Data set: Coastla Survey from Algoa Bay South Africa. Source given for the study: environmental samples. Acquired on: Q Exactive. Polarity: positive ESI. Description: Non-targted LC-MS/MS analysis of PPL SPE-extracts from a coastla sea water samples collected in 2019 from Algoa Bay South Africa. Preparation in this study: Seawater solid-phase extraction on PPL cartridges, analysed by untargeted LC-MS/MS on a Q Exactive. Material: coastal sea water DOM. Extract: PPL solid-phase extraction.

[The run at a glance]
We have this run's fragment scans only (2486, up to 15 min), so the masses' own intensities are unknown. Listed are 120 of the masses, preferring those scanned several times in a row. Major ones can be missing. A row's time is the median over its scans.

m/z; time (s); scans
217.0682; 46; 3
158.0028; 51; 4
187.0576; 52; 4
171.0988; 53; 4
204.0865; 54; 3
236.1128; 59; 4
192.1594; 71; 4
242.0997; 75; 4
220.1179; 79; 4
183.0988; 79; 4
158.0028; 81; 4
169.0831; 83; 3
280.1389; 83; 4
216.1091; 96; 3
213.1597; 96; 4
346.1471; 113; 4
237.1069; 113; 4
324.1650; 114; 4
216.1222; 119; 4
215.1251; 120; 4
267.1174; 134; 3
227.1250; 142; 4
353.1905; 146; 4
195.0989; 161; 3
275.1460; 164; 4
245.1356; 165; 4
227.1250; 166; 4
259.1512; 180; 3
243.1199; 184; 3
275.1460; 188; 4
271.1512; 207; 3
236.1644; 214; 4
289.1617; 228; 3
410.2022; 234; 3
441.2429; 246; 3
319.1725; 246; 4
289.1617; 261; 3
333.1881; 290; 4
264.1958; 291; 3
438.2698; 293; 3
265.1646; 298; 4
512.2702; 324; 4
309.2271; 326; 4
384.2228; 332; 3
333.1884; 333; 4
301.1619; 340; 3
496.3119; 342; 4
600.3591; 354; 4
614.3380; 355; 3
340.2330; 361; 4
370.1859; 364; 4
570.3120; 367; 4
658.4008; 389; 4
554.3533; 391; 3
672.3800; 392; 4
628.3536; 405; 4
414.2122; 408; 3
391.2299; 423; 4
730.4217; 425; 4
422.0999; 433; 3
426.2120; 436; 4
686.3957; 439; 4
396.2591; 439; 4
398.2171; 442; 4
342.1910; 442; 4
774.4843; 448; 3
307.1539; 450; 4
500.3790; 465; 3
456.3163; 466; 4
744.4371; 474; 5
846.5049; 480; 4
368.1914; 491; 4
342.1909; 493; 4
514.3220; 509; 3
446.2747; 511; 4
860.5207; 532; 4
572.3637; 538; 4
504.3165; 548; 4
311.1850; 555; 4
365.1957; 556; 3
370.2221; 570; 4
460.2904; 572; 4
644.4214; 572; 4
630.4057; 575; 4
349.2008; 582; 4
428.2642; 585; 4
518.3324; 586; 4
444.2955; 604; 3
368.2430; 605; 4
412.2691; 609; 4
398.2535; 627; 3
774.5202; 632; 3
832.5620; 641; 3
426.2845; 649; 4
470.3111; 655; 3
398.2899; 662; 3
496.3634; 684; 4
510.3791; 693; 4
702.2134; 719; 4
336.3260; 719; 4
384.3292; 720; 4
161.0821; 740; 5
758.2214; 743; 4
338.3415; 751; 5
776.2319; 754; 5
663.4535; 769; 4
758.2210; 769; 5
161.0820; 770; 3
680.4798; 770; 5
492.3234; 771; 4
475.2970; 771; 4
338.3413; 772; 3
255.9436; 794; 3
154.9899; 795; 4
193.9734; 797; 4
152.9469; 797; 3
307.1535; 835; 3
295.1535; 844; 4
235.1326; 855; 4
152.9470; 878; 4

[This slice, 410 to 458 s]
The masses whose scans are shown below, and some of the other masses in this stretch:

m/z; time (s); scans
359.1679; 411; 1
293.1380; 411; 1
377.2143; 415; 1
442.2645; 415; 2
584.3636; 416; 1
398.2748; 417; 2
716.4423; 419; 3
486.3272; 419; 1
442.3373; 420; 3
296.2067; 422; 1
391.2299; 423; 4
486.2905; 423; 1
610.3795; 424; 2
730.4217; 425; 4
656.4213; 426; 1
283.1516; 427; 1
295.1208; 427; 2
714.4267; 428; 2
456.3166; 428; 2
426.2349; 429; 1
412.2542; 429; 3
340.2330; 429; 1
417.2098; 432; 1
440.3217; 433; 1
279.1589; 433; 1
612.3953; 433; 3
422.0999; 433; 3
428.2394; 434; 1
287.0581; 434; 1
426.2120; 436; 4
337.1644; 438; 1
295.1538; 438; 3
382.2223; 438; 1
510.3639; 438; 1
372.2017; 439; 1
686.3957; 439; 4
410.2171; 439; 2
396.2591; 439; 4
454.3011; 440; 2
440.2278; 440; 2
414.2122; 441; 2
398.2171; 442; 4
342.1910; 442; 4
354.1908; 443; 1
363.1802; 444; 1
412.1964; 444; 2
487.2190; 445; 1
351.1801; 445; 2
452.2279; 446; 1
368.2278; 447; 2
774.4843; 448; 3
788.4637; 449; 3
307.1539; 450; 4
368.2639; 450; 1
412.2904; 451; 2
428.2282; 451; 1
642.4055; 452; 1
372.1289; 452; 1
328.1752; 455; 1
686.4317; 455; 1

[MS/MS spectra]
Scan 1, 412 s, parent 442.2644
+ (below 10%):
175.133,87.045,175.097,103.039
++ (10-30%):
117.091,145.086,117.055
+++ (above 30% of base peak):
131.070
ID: Likely formula C19H36O10 ([M+NH4]+, ion C19H40NO10+). Confidence 0.89.
Annotated peaks: 87.045 C4H7O2+; 103.039 C4H7O3+; 117.055 C5H9O3+; 117.091 C6H13O2+; 131.070 C6H11O3+; 145.086 C7H13O3+; 175.097 C8H15O4+; 175.133 C9H19O3+

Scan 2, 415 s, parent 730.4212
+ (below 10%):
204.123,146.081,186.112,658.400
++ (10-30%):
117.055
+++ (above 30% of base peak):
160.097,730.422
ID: Tentative formulas, best first: C33H64NO16+, score 0.57; C37H66NO9P2+, score 0.42. Under C33H64NO16+: fragment formulas: 658.400 C30H60NO14+, 204.123 C9H18NO4+, 186.112 C9H16NO3+, 160.097 C7H14NO3+, 146.081 C6H12NO3+, 117.055 C5H9O3+.

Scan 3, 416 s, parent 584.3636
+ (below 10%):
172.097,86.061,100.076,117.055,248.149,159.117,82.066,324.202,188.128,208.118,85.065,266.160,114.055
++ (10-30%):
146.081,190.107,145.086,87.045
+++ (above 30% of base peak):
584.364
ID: Best ion formula, uncertain: C27H54NO12+. Confidence 0.56.
Annotated peaks: 82.066 C5H8N+; 85.065 C5H9O+; 86.061 C4H8NO+; 87.045 C4H7O2+; 100.076 C5H10NO+; 114.055 C5H8NO2+; 117.055 C5H9O3+; 145.086 C7H13O3+; 146.081 C6H12NO3+; 159.117 C12H15+; 172.097 C8H14NO3+; 188.128 C9H18NO3+; 190.107 C8H16NO4+; 208.118 C8H18NO5+; 248.149 C11H22NO5+; 266.160 C11H24NO6+; 324.202 C14H30NO7+; 584.364 C27H54NO12+ (precursor)

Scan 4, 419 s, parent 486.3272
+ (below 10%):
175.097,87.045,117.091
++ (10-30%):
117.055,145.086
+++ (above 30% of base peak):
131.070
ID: Likely formula C22H44O10 ([M+NH4]+, ion C22H48NO10+). Confidence 0.93.
Annotated peaks: 87.045 C4H7O2+; 117.055 C5H9O3+; 117.091 C6H13O2+; 131.070 C6H11O3+; 145.086 C7H13O3+; 175.097 C8H15O4+
Ranked candidates for C22H44O10 [M+NH4]+: COCCOCCOCCOCCOCCOCCOCCOCCC(=O)OC(C)(C)C (0.18); CCCCOCCOCCOCCOCCOCCOCCOCCOCCC(=O)OC (0.09); CCOC(=O)CCOCCOCCOCCOCCOCCOCCOCCOC(C)C (0.08); not listed (0.65)

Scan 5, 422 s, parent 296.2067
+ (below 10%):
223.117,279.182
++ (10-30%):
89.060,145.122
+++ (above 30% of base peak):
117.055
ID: Tentatively methyl 2-[2-[2-(2-butoxyethoxy)ethoxy]ethoxy]acetate, CCCCOCCOCCOCCOCC(=O)OC (C13H26O6, [M+NH4]+). Confidence 0.66.
Annotated peaks: 89.060 C4H9O2+; 117.055 C5H9O3+; 145.122 C8H17O2+; 223.117 C9H19O6+ (loss of C4H11N)
Ranked candidates for C13H26O6 [M+NH4]+: methyl 2-[2-[2-(2-butoxyethoxy)ethoxy]ethoxy]acetate, CCCCOCCOCCOCCOCC(=O)OC (0.66); not listed (0.34)

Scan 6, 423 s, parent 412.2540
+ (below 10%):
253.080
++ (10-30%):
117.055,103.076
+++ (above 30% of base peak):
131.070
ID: Likely formula C18H34O9 ([M+NH4]+, ion C18H38NO9+). Confidence 0.90.
Annotated peaks: 103.076 C5H11O2+; 117.055 C5H9O3+; 131.070 C6H11O3+

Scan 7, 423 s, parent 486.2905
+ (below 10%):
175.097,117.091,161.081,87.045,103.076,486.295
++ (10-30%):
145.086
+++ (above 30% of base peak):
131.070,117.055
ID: Likely formula C21H40O11 ([M+NH4]+, ion C21H44NO11+). Confidence 0.97.
Annotated peaks: 87.045 C4H7O2+; 103.076 C5H11O2+; 117.055 C5H9O3+; 117.091 C6H13O2+; 131.070 C6H11O3+; 145.086 C7H13O3+; 161.081 C7H13O4+; 175.097 C8H15O4+; 486.295 C21H44NO11+ (precursor)
Ranked candidates for C21H40O11 [M+NH4]+: CCOC(=O)CCOCCOCCOCCOCCOCCOCCOCCC(=O)OC (0.05); COC(=O)COCCOCCOCCOCCOCCOCCOCC(=O)OC(C)(C)C (0.05); not listed (0.90)

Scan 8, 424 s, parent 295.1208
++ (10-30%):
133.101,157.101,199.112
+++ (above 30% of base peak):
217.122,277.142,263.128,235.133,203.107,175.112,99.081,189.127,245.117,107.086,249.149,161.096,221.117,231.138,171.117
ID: By mass alone: 171.117 C13H15+, 161.096 C11H13O+, 157.101 C12H13+, 133.101 C10H13+, 107.086 C8H11+, 99.081 C6H11O+.

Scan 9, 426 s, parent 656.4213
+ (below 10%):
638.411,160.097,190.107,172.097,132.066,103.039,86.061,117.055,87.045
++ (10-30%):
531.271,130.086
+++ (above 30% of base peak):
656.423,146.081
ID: The ion is best explained as C31H62NO13+.
Annotated peaks: 86.061 C4H8NO+; 87.045 C4H7O2+; 103.039 C4H7O3+; 117.055 C5H9O3+; 130.086 C6H12NO2+; 132.066 C5H10NO3+; 146.081 C6H12NO3+; 160.097 C7H14NO3+; 172.097 C8H14NO3+; 190.107 C8H16NO4+; 638.411 C31H60NO12+ (loss of H2O); 656.423 C31H62NO13+ (precursor)

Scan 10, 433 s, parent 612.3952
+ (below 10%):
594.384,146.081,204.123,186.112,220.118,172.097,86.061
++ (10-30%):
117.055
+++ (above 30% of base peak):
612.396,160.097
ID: Best formula C29H57NO12 as [M+H]+; not identified further.
Annotated peaks: 86.061 C4H8NO+; 117.055 C5H9O3+; 146.081 C6H12NO3+; 160.097 C7H14NO3+; 172.097 C8H14NO3+; 186.112 C9H16NO3+; 204.123 C9H18NO4+; 220.118 C9H18NO5+; 594.384 C29H56NO11+ (loss of H2O); 612.396 C29H58NO12+ (precursor)

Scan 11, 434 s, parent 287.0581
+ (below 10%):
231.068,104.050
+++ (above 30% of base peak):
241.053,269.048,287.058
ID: Oxazepam, C15H11ClN2O2, [M+H]+, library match (level 2). SMILES O=C1Nc2ccc(Cl)cc2C(c2ccccc2)=NC1O Stereochemistry is not determined.
Annotated peaks: 104.050 C7H6N+; 231.068 C13H12ClN2+ (loss of C2O2); 241.053 C14H10ClN2+ (loss of CH2O2); 269.048 C15H10ClN2O+ (loss of H2O); 287.058 C15H12ClN2O2+ (precursor)

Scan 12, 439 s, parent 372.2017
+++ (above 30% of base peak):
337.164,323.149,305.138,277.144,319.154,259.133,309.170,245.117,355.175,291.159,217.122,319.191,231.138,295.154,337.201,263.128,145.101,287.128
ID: Best ion formula, uncertain: C18H30NO7+. Another ion of the same compound would help confirm this. Confidence 0.87.
Annotated peaks: 145.101 C11H13+; 231.138 C15H19O2+; 245.117 C15H17O3+; 259.133 C16H19O3+; 263.128 C15H19O4+; 277.144 C16H21O4+; 287.128 C17H19O4+; 291.159 C17H23O4+; 295.154 C16H23O5+ (loss of C2H7NO2); 305.138 C17H21O5+; 309.170 C17H25O5+ (loss of CH5NO2); 319.154 C18H23O5+ (loss of 2 H2O + NH3); 323.149 C17H23O6+; 337.164 C18H25O6+ (loss of H2O + NH3); 355.175 C18H27O7+ (loss of NH3)

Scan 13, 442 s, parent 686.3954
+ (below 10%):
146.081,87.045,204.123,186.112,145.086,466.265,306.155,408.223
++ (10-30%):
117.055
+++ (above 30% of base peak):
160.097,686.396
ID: Tentative formulas, best first: C31H60NO15+, score 0.62; C35H62NO8P2+, score 0.37. Under C31H60NO15+: assigned ions: 466.265 C21H40NO10+, 408.223 C18H34NO9+, 306.155 C13H24NO7+, 204.123 C9H18NO4+, 186.112 C9H16NO3+, 160.097 C7H14NO3+, 146.081 C6H12NO3+, 145.086 C7H13O3+, 117.055 C5H9O3+, 87.045 C4H7O2+.

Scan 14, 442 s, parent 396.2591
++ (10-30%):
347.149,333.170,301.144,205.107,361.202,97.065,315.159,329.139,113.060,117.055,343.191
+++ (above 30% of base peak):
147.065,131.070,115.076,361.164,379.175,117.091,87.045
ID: Best ion formula, uncertain: C18H38NO8+. The call may need more than this one scan. Confidence 0.55.
Annotated peaks: 87.045 C4H7O2+; 97.065 C6H9O+; 113.060 C6H9O2+; 115.076 C6H11O2+; 117.055 C5H9O3+; 117.091 C6H13O2+; 131.070 C6H11O3+; 147.065 C6H11O4+; 205.107 C9H17O5+

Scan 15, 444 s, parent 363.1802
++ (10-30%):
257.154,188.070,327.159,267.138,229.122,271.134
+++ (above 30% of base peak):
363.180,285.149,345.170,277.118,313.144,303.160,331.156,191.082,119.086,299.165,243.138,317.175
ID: Likely formula C20H26O6 ([M+H]+, ion C20H27O6+). Confidence 0.83.
Annotated peaks: 119.086 C9H11+; 229.122 C15H17O2+; 243.138 C16H19O2+; 257.154 C17H21O2+; 267.138 C18H19O2+; 271.134 C17H19O3+ (loss of C3H8O3); 285.149 C18H21O3+ (loss of C2H6O3); 299.165 C19H23O3+ (loss of CH2O2 + H2O); 303.160 C18H23O4+ (loss of C2H4O2); 313.144 C19H21O4+; 317.175 C19H25O4+ (loss of CH2O2); 327.159 C20H23O4+ (loss of 2 H2O); 345.170 C20H25O5+ (loss of H2O); 363.180 C20H27O6+ (precursor)

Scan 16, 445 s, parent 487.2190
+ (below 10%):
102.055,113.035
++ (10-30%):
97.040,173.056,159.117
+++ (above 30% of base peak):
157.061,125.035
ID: Tentative formulas, best first: C24H31N4O7+, score 0.18. By mass alone: 173.056 C6H9N2O4+, 159.117 C12H15+, 157.061 C6H9N2O3+, 125.035 C5H5N2O2+, 102.055 C4H8NO2+, 97.040 C4H5N2O+.

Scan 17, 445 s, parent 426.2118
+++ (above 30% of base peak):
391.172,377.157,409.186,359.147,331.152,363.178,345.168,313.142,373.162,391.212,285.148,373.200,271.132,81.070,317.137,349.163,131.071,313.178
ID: The ion is C21H32NO8+. This scan alone may not settle the call.

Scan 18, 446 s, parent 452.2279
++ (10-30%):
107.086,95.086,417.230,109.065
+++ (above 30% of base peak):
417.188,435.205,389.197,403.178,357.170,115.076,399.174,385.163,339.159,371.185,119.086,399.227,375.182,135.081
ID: The ion is C23H34NO8+. Confidence 1.00.
Annotated peaks: 95.086 C7H11+; 107.086 C8H11+; 109.065 C7H9O+; 115.076 C6H11O2+; 119.086 C9H11+; 135.081 C9H11O+; 339.159 C21H23O4+; 357.170 C21H25O5+; 371.185 C22H27O5+; 375.182 C21H27O6+ (loss of C2H7NO2); 389.197 C22H29O6+ (loss of CH5NO2); 399.227 C20H33NO7+•

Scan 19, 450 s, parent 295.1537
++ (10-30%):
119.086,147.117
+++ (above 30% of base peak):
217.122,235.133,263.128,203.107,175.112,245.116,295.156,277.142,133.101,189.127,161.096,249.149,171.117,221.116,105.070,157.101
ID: Neutral losses: CH4O to 263.128, CH2O2 to 249.149, C2H4O2 to 235.133, C6H10O5 to 133.101. By mass alone: 171.117 C13H15+, 161.096 C11H13O+, 157.101 C12H13+, 147.117 C11H15+, 133.101 C10H13+, 119.086 C9H11+, 105.070 C8H9+.

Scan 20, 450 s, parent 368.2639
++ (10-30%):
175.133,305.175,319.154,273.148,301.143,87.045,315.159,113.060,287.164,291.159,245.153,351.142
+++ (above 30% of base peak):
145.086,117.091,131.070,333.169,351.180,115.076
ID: Best ion formula, uncertain: C17H38NO7+. Much of the strong signal is not assigned to this ion.

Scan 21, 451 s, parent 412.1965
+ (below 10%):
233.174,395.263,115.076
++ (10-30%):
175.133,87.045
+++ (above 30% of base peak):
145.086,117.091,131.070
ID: Likely formula C20H26O8 ([M+NH4]+, ion C20H30NO8+). Confidence 0.82.
Annotated peaks: 87.045 C4H7O2+; 115.076 C6H11O2+; 117.091 C6H13O2+; 131.070 C6H11O3+; 145.086 C7H13O3+; 175.133 C9H19O3+; 233.174 C12H25O4+

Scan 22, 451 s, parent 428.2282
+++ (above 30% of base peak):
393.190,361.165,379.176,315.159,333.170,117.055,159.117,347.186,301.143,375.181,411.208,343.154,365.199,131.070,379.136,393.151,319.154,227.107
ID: The ion is C21H34NO8+. Confidence 0.99.
Annotated peaks: 117.055 C5H9O3+; 131.070 C6H11O3+; 159.117 C12H15+; 227.107 C15H15O2+; 301.143 C18H21O4+; 315.159 C19H23O4+; 319.154 C18H23O5+; 333.170 C19H25O5+; 343.154 C20H23O5+; 347.186 C20H27O5+; 361.165 C20H25O6+; 375.181 C21H27O6+ (loss of 2 H2O + NH3); 379.176 C20H27O7+

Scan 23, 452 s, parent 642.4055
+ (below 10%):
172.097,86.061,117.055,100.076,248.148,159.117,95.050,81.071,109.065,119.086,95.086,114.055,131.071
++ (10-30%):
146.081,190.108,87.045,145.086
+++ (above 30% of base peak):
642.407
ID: By mass alone: 172.097 C8H14NO3+, 159.117 C12H15+, 146.081 C6H12NO3+, 145.086 C7H13O3+, 131.071 C6H11O3+, 119.086 C9H11+, 117.055 C5H9O3+, 114.055 C5H8NO2+, 109.065 C7H9O+, 100.076 C5H10NO+, 95.086 C7H11+, 87.045 C4H7O2+, 86.061 C4H8NO+.

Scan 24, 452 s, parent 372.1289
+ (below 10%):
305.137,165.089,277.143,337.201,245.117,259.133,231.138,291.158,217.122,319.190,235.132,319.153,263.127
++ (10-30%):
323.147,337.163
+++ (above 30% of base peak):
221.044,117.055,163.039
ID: Likely formula C16H18O9 ([M+NH4]+, ion C16H22NO9+). Confidence 0.96.
Annotated peaks: 117.055 C5H9O3+; 163.039 C9H7O3+; 217.122 C14H17O2+; 221.044 C11H9O5+; 231.138 C15H19O2+; 235.132 C14H19O3+; 245.117 C15H17O3+; 263.127 C15H19O4+

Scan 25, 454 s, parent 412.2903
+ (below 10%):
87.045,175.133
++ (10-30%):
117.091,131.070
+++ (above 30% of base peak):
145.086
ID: Likely formula C19H38O8 ([M+NH4]+, ion C19H42NO8+). Confidence 0.89.
Annotated peaks: 87.045 C4H7O2+; 117.091 C6H13O2+; 131.070 C6H11O3+; 145.086 C7H13O3+; 175.133 C9H19O3+

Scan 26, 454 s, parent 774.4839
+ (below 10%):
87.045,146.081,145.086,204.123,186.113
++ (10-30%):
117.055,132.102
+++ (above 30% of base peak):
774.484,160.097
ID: By mass alone: 160.097 C7H14NO3+, 146.081 C6H12NO3+, 145.086 C7H13O3+, 132.102 C6H14NO2+, 117.055 C5H9O3+, 87.045 C4H7O2+.

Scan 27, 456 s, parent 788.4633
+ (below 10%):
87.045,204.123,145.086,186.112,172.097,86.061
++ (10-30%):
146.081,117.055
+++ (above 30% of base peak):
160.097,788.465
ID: By mass alone: 160.097 C7H14NO3+, 146.081 C6H12NO3+, 145.086 C7H13O3+, 117.055 C5H9O3+, 87.045 C4H7O2+.

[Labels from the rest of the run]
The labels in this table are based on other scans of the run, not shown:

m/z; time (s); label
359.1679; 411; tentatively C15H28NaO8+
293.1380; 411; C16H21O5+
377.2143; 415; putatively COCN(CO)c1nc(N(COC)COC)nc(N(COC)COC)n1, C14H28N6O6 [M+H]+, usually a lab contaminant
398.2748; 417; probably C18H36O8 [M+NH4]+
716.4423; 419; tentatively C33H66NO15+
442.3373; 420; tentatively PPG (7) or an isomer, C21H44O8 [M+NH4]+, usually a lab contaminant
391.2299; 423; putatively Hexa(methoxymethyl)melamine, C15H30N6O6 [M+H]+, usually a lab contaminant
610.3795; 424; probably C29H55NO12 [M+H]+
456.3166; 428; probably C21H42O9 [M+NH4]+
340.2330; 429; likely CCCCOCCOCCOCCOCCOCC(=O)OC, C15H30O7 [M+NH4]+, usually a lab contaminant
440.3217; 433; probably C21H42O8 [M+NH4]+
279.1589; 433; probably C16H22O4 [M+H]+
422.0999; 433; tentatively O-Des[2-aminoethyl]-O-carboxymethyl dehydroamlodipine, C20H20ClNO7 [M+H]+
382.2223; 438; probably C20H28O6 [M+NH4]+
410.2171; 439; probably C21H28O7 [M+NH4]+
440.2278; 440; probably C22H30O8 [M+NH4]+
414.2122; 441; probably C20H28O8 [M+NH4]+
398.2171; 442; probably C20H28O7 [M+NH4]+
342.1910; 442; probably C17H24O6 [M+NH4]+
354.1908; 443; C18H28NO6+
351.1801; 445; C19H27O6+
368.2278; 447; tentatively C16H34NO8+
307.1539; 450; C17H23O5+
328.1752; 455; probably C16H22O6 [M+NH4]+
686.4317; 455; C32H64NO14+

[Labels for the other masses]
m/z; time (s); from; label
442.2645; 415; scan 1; probably C19H36O10 [M+NH4]+, in a PEG-type series, so probably a contaminant
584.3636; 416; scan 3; tentatively C27H54NO12+
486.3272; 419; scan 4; probably C22H44O10 [M+NH4]+
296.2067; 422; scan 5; tentatively methyl 2-[2-[2-(2-butoxyethoxy)ethoxy]ethoxy]acetate, C13H26O6 [M+NH4]+, usually a lab contaminant
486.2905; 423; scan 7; probably C21H40O11 [M+NH4]+, in a PEG-type series, so probably a contaminant
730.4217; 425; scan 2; not assigned
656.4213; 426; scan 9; C31H62NO13+
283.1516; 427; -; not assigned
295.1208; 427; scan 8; not assigned
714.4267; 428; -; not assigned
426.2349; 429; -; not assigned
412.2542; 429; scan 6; probably C18H34O9 [M+NH4]+
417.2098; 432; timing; probably [M+Na]+ of the molecule that gives 412.2542 (C18H34O9)
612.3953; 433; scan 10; probably C29H57NO12 [M+H]+
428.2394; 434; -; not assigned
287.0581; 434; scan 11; putatively Oxazepam, C15H11ClN2O2 [M+H]+
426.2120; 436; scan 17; probably C21H32NO8+
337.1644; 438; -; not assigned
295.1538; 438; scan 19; not assigned
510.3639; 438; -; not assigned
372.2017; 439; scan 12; tentatively C18H30NO7+
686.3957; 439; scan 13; not assigned
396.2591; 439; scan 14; tentatively C18H38NO8+
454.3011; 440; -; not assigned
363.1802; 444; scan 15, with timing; probably [M+H-H2O]+ of the molecule that gives 398.2171 (C20H28O7)
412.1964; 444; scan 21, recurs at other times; probably C20H26O8 [M+NH4]+ (perhaps background, or a peak's tail)
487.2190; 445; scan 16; not assigned
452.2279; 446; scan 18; C23H34NO8+
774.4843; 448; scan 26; not assigned
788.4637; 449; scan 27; not assigned
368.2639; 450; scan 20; tentatively C17H38NO7+ (the spectrum may be mixed)
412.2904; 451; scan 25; probably C19H38O8 [M+NH4]+
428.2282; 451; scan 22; C21H34NO8+
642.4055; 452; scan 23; not assigned
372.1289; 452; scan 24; probably C16H18O9 [M+NH4]+

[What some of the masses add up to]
- At 429 s, 2 masses probably come from one molecule, C18H34O9: 412.2542 [M+NH4]+ and 417.2098 [M+Na]+.
- At 442 s, 2 masses probably come from one molecule, C20H28O7: 398.2171 [M+NH4]+ and 363.1802 [M+H-H2O]+.